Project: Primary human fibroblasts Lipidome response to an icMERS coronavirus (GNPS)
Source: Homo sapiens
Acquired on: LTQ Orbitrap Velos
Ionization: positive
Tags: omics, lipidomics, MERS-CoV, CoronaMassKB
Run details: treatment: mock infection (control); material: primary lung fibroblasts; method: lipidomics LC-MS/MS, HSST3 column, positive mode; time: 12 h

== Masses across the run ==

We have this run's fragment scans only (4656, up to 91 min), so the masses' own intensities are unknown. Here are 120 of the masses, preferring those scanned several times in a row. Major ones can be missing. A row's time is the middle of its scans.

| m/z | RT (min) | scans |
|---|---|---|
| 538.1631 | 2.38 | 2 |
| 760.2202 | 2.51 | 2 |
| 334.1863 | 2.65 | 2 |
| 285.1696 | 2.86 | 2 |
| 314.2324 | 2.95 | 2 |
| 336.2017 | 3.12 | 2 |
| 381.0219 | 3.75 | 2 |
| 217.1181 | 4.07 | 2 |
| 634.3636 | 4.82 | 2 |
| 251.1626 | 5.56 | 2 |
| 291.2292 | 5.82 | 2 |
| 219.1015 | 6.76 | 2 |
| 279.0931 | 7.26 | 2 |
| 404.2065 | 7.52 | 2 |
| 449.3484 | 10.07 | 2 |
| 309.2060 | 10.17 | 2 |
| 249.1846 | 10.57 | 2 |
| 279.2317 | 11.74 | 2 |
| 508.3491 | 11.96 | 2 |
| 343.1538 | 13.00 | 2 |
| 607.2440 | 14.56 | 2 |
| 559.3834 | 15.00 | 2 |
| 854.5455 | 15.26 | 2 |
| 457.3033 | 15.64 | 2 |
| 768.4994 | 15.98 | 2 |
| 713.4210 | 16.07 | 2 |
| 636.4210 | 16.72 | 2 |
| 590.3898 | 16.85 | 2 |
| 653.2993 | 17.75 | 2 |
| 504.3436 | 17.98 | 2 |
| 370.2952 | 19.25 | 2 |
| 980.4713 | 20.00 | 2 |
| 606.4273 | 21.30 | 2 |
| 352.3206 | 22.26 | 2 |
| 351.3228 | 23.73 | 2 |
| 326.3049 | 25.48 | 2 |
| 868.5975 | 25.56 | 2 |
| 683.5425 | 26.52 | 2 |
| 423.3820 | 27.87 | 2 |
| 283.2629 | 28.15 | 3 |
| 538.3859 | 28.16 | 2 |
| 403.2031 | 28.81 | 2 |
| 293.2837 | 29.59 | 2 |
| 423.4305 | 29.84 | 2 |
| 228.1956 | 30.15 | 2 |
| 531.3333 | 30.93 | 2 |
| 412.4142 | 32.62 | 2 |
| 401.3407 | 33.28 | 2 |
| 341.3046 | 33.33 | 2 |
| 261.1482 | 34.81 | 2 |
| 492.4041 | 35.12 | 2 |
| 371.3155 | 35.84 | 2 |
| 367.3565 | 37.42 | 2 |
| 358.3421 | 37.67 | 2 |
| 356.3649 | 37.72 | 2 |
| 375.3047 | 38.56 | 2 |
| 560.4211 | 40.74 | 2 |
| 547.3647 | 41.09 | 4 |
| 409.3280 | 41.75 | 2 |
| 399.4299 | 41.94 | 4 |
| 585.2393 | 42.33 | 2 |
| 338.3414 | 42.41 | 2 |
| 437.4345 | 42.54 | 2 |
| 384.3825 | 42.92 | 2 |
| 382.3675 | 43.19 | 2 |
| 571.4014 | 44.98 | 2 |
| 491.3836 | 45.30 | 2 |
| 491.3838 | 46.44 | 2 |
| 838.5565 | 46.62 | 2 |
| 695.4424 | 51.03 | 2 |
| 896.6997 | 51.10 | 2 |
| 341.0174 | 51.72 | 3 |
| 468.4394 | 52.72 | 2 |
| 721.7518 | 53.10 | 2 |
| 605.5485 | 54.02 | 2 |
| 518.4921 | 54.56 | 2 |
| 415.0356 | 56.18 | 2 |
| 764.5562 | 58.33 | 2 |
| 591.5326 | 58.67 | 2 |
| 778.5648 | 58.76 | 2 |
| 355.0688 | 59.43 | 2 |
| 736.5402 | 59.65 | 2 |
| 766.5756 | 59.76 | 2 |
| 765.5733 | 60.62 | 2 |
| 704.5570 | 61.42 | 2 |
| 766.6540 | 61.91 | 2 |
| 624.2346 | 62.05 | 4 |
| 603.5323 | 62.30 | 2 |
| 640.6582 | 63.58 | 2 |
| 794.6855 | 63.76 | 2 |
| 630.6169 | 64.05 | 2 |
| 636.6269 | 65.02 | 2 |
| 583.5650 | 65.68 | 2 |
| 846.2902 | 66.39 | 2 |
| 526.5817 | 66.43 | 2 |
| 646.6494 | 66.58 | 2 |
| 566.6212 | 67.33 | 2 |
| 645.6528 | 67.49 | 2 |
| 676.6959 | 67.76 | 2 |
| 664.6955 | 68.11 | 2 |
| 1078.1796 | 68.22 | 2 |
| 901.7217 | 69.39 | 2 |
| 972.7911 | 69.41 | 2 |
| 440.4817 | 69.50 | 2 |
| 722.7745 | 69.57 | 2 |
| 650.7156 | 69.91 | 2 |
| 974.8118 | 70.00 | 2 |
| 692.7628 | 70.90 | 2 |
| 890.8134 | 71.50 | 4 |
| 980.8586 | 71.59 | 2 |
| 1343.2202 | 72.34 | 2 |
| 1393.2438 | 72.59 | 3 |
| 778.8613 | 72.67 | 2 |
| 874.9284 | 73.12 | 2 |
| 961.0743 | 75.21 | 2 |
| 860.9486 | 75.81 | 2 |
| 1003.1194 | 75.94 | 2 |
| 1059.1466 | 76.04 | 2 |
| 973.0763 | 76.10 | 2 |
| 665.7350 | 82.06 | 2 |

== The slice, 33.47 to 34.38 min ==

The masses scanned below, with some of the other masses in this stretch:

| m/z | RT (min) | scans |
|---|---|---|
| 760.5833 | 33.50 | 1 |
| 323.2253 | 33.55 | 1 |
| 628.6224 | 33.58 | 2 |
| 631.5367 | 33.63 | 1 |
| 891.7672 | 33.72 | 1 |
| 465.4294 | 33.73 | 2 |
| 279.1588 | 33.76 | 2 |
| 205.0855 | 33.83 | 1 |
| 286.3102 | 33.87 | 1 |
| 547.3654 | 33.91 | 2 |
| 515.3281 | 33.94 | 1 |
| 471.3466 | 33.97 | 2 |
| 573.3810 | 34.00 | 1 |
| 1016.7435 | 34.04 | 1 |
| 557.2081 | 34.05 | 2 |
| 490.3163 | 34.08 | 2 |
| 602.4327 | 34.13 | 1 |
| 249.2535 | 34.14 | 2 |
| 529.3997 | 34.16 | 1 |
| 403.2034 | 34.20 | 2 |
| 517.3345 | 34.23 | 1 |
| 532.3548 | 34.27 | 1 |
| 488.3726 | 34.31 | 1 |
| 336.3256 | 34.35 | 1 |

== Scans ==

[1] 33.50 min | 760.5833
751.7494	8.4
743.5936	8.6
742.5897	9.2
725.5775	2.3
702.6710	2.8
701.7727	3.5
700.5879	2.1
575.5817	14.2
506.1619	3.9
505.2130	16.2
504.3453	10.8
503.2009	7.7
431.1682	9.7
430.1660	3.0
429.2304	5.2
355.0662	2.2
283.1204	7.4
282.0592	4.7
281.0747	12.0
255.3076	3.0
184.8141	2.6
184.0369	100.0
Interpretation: The ion is C42H83NO8P+. Class: Glycerophospholipids.
Peak formulas, by exact mass: 184.0369 = C4H11NO5P+ | 504.3453 = C26H51NO6P+

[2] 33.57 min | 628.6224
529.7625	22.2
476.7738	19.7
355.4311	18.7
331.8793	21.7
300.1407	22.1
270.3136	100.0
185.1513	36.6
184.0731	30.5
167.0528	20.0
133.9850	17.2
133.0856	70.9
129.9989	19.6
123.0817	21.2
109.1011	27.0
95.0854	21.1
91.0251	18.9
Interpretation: Low-mass fragments fit 109.1011 C8H13+, 95.0854 C7H11+.

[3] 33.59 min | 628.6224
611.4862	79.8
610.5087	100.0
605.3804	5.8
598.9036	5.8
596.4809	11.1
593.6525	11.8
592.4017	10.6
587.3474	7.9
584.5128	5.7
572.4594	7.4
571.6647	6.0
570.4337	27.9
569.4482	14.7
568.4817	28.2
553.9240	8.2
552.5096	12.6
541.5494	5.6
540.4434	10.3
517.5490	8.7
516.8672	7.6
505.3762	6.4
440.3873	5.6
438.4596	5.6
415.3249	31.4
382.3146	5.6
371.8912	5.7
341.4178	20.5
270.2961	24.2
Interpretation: Best ion formula, uncertain: C39H82NO4+. A better scan would help confirm this. Much of the strong signal is not assigned to this ion.

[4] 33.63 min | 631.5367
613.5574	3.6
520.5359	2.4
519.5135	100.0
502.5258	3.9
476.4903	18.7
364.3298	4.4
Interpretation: Likely inorganic or metal-containing ion.

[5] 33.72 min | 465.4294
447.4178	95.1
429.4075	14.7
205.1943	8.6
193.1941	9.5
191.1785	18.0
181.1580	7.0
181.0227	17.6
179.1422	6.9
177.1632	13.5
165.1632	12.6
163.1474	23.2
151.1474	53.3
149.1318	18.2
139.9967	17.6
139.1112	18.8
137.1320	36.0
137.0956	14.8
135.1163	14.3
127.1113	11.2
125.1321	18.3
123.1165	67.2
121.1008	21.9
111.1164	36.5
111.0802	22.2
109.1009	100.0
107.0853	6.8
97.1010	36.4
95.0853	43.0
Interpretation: The ion is C30H57O3+.
Peak formulas, by exact mass: 95.0853 = C7H11+ | 97.1010 = C7H13+ | 107.0853 = C8H11+ | 109.1009 = C8H13+ | 111.0802 = C7H11O+ | 111.1164 = C8H15+ | 121.1008 = C9H13+ | 123.1165 = C9H15+ | 125.1321 = C9H17+ | 127.1113 = C8H15O+ | 135.1163 = C10H15+ | 137.0956 = C9H13O+ | 137.1320 = C10H17+ | 139.1112 = C9H15O+ | 149.1318 = C11H17+ | 151.1474 = C11H19+ | 163.1474 = C12H19+ | 165.1632 = C12H21+ | 177.1632 = C13H21+ | 179.1422 = C12H19O+ | 181.1580 = C12H21O+ | 191.1785 = C14H23+ | 193.1941 = C14H25+ | 205.1943 = C15H25+ | 429.4075 = C30H53O+ (2 H2O lost) | 447.4178 = C30H55O2+ (H2O lost)

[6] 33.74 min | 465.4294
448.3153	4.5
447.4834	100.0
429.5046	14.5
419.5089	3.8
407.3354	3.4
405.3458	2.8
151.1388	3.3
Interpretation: The ion is C30H57O3+. A better scan would help confirm this. Much of the strong signal is not assigned to this ion.

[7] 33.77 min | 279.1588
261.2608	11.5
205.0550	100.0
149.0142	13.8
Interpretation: The ion is C16H23O4+. A better scan would help confirm this. Much of the strong signal is not assigned to this ion.

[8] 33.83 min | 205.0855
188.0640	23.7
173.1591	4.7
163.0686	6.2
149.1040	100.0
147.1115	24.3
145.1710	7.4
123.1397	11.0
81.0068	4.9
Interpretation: Best ion formula, uncertain: C12H13O3+. A better scan would help confirm this. Much of the strong signal is not assigned to this ion.

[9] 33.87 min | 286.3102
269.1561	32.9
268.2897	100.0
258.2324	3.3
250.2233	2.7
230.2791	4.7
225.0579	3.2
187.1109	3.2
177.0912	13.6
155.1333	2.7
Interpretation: Best ion formula, uncertain: C18H40NO+. A better scan would help confirm this.

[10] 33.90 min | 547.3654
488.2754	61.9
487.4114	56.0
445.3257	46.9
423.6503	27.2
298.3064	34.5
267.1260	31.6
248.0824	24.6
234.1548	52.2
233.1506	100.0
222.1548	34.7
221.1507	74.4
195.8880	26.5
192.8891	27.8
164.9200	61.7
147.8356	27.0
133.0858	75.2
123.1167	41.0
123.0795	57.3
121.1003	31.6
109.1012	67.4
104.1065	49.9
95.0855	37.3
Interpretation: Low-mass fragments fit 123.1167 C9H15+, 109.1012 C8H13+, 104.1065 C5H14NO+, 95.0855 C7H11+.

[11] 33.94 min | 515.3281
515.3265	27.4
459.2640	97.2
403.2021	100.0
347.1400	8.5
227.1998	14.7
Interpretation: Likely formula C31H47O4P ([M+H]+, ion C31H48O4P+).
Peak formulas, by exact mass: 347.1400 = C19H24O4P+ (C12H24 lost) | 403.2021 = C23H32O4P+ (C8H16 lost) | 459.2640 = C27H40O4P+ (C4H8 lost) | 515.3265 = C31H48O4P+ precursor

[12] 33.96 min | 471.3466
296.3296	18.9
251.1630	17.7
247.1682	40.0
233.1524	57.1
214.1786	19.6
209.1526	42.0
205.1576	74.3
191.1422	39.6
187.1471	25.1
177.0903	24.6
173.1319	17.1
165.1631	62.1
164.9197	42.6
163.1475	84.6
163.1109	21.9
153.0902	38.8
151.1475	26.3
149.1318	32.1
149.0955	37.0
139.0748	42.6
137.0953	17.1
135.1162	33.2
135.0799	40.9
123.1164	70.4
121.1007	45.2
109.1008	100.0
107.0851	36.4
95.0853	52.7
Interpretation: Likely formula C30H46O4 ([M+H]+, ion C30H47O4+).
Peak formulas, by exact mass: 95.0853 = C7H11+ | 107.0851 = C8H11+ | 109.1008 = C8H13+ | 121.1007 = C9H13+ | 123.1164 = C9H15+ | 135.0799 = C9H11O+ | 135.1162 = C10H15+ | 137.0953 = C9H13O+ | 139.0748 = C8H11O2+ | 149.0955 = C10H13O+ | 149.1318 = C11H17+ | 151.1475 = C11H19+ | 153.0902 = C9H13O2+ | 163.1109 = C11H15O+ | 163.1475 = C12H19+ | 165.1631 = C12H21+ | 173.1319 = C13H17+ | 177.0903 = C11H13O2+ | 187.1471 = C14H19+ | 191.1422 = C13H19O+ | 205.1576 = C14H21O+ | 209.1526 = C13H21O2+ | 233.1524 = C15H21O2+ | 247.1682 = C16H23O2+ | 251.1630 = C15H23O3+

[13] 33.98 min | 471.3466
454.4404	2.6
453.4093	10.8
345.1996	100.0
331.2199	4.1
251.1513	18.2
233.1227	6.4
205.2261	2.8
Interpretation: The ion is C30H47O4+. A better scan would help confirm this. Much of the strong signal is not assigned to this ion.

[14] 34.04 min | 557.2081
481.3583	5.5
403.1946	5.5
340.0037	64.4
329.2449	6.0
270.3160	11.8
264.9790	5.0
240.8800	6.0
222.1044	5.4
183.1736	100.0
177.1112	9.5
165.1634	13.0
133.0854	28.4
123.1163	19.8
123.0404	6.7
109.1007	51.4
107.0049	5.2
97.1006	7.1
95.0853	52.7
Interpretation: Low-mass fragments fit 165.1634 C12H21+, 123.1163 C9H15+, 109.1007 C8H13+, 97.1006 C7H13+, 95.0853 C7H11+.

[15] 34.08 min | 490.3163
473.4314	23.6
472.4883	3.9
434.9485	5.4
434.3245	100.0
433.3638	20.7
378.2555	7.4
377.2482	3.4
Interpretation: Candidate ion formulas, none certain: C28H44NO6+, score 0.09.

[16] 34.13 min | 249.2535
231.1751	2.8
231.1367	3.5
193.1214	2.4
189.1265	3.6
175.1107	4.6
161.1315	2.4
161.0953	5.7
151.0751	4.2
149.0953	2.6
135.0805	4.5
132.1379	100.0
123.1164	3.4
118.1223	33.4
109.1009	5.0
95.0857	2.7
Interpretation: Low-mass fragments fit 132.1379 C7H18NO+, 118.1223 C6H16NO+.

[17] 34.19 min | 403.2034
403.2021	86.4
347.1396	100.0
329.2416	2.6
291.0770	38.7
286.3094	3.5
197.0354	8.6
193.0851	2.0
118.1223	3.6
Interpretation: Best ion formula, uncertain: C23H32O4P+.
Peak formulas, by exact mass: 197.0354 = C9H10O3P+ | 291.0770 = C15H16O4P+ (C8H16 lost) | 347.1396 = C19H24O4P+ (C4H8 lost) | 403.2021 = C23H32O4P+ precursor
Ranked candidates for C23H31O4P [M+H]+: Cc1cc2c(c(C(C)(C)C)c1)OP(=O)(O)Oc1c(cc(C)cc1C(C)(C)C)C2: 0.16 | something else: 0.84

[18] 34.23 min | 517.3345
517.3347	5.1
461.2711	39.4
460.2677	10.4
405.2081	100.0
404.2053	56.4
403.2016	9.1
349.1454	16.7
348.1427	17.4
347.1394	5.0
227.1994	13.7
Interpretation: Neutral losses: C4H8 to 461.2711. Candidate ion formulas, none certain: C27H49O9+, score 0.24.

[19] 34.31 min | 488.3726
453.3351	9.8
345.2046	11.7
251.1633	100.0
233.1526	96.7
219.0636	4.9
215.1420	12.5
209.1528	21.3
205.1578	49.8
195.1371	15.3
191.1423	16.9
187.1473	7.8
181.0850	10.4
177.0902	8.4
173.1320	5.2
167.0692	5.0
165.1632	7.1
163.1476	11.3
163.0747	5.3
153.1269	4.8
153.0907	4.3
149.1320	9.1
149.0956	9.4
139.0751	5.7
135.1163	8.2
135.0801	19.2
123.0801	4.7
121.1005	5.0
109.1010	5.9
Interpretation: Likely formula C30H46O4 ([M+NH4]+, ion C30H50NO4+).
Peak formulas, by exact mass: 109.1010 = C8H13+ | 121.1005 = C9H13+ | 123.0801 = C8H11O+ | 135.0801 = C9H11O+ | 135.1163 = C10H15+ | 139.0751 = C8H11O2+ | 149.0956 = C10H13O+ | 149.1320 = C11H17+ | 153.0907 = C9H13O2+ | 153.1269 = C10H17O+ | 163.0747 = C10H11O2+ | 163.1476 = C12H19+ | 165.1632 = C12H21+ | 167.0692 = C9H11O3+ | 173.1320 = C13H17+ | 177.0902 = C11H13O2+ | 181.0850 = C10H13O3+ | 187.1473 = C14H19+ | 191.1423 = C13H19O+ | 195.1371 = C12H19O2+ | 205.1578 = C14H21O+ | 209.1528 = C13H21O2+ | 215.1420 = C15H19O+ | 219.0636 = C12H11O4+ | 233.1526 = C15H21O2+ | 251.1633 = C15H23O3+ | 345.2046 = C21H29O4+ (C9H21N lost) | 453.3351 = C30H45O3+ (H2O + NH3 lost)

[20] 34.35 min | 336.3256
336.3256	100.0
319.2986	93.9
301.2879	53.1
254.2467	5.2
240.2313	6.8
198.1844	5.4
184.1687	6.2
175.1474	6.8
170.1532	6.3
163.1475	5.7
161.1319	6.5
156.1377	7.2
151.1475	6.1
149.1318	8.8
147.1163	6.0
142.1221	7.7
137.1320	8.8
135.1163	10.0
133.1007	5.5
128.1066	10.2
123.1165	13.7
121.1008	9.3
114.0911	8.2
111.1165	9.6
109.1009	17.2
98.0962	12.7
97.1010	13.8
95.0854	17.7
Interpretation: The ion is C22H42NO+.
Peak formulas, by exact mass: 95.0854 = C7H11+ | 97.1010 = C7H13+ | 98.0962 = C6H12N+ | 109.1009 = C8H13+ | 111.1165 = C8H15+ | 114.0911 = C6H12NO+ | 121.1008 = C9H13+ | 123.1165 = C9H15+ | 128.1066 = C7H14NO+ | 133.1007 = C10H13+ | 135.1163 = C10H15+ | 137.1320 = C10H17+ (C12H25NO lost) | 142.1221 = C8H16NO+ (C14H26 lost) | 147.1163 = C11H15+ | 149.1318 = C11H17+ (C11H25NO lost) | 151.1475 = C11H19+ (C11H23NO lost) | 156.1377 = C9H18NO+ (C13H24 lost) | 161.1319 = C12H17+ | 163.1475 = C12H19+ (C10H23NO lost) | 170.1532 = C10H20NO+ (C12H22 lost) | 175.1474 = C13H19+ | 184.1687 = C11H22NO+ (C11H20 lost) | 198.1844 = C12H24NO+ (C10H18 lost) | 240.2313 = C15H30NO+ (C7H12 lost) | 254.2467 = C16H32NO+ (C6H10 lost) | 301.2879 = C22H37+ (H2O + NH3 lost) | 319.2986 = C22H39O+ (NH3 lost) | 336.3256 = C22H42NO+ precursor

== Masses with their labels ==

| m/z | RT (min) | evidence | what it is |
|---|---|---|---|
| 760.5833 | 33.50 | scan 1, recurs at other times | C42H83NO8P+ (perhaps background, or a peak's tail) |
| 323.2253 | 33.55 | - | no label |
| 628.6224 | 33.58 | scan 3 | tentatively C39H82NO4+ (the spectrum may be mixed) |
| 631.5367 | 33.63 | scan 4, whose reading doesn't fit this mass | no label |
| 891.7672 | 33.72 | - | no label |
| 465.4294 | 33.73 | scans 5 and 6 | C30H57O3+ |
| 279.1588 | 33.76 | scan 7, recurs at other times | probably C16H23O4+ (the spectrum may be mixed) (perhaps background, or a peak's tail) |
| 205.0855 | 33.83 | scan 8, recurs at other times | tentatively C12H13O3+ (the spectrum may be mixed) (perhaps background, or a peak's tail) |
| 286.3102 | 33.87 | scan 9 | tentatively C18H40NO+ |
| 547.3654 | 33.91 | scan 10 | no label |
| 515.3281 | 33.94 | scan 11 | probably C31H47O4P [M+H]+ |
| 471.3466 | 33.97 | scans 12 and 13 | probably C30H46O4 [M+H]+ |
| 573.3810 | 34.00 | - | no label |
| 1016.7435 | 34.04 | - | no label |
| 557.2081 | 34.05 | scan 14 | no label |
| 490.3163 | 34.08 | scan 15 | no label |
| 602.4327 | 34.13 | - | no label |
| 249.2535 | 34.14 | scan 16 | no label |
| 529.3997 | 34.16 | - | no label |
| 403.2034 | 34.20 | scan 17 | tentatively C23H32O4P+ |
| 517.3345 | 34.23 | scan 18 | no label |
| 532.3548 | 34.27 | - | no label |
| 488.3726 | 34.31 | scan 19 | probably C30H46O4 [M+NH4]+ |
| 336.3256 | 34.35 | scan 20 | C22H42NO+ |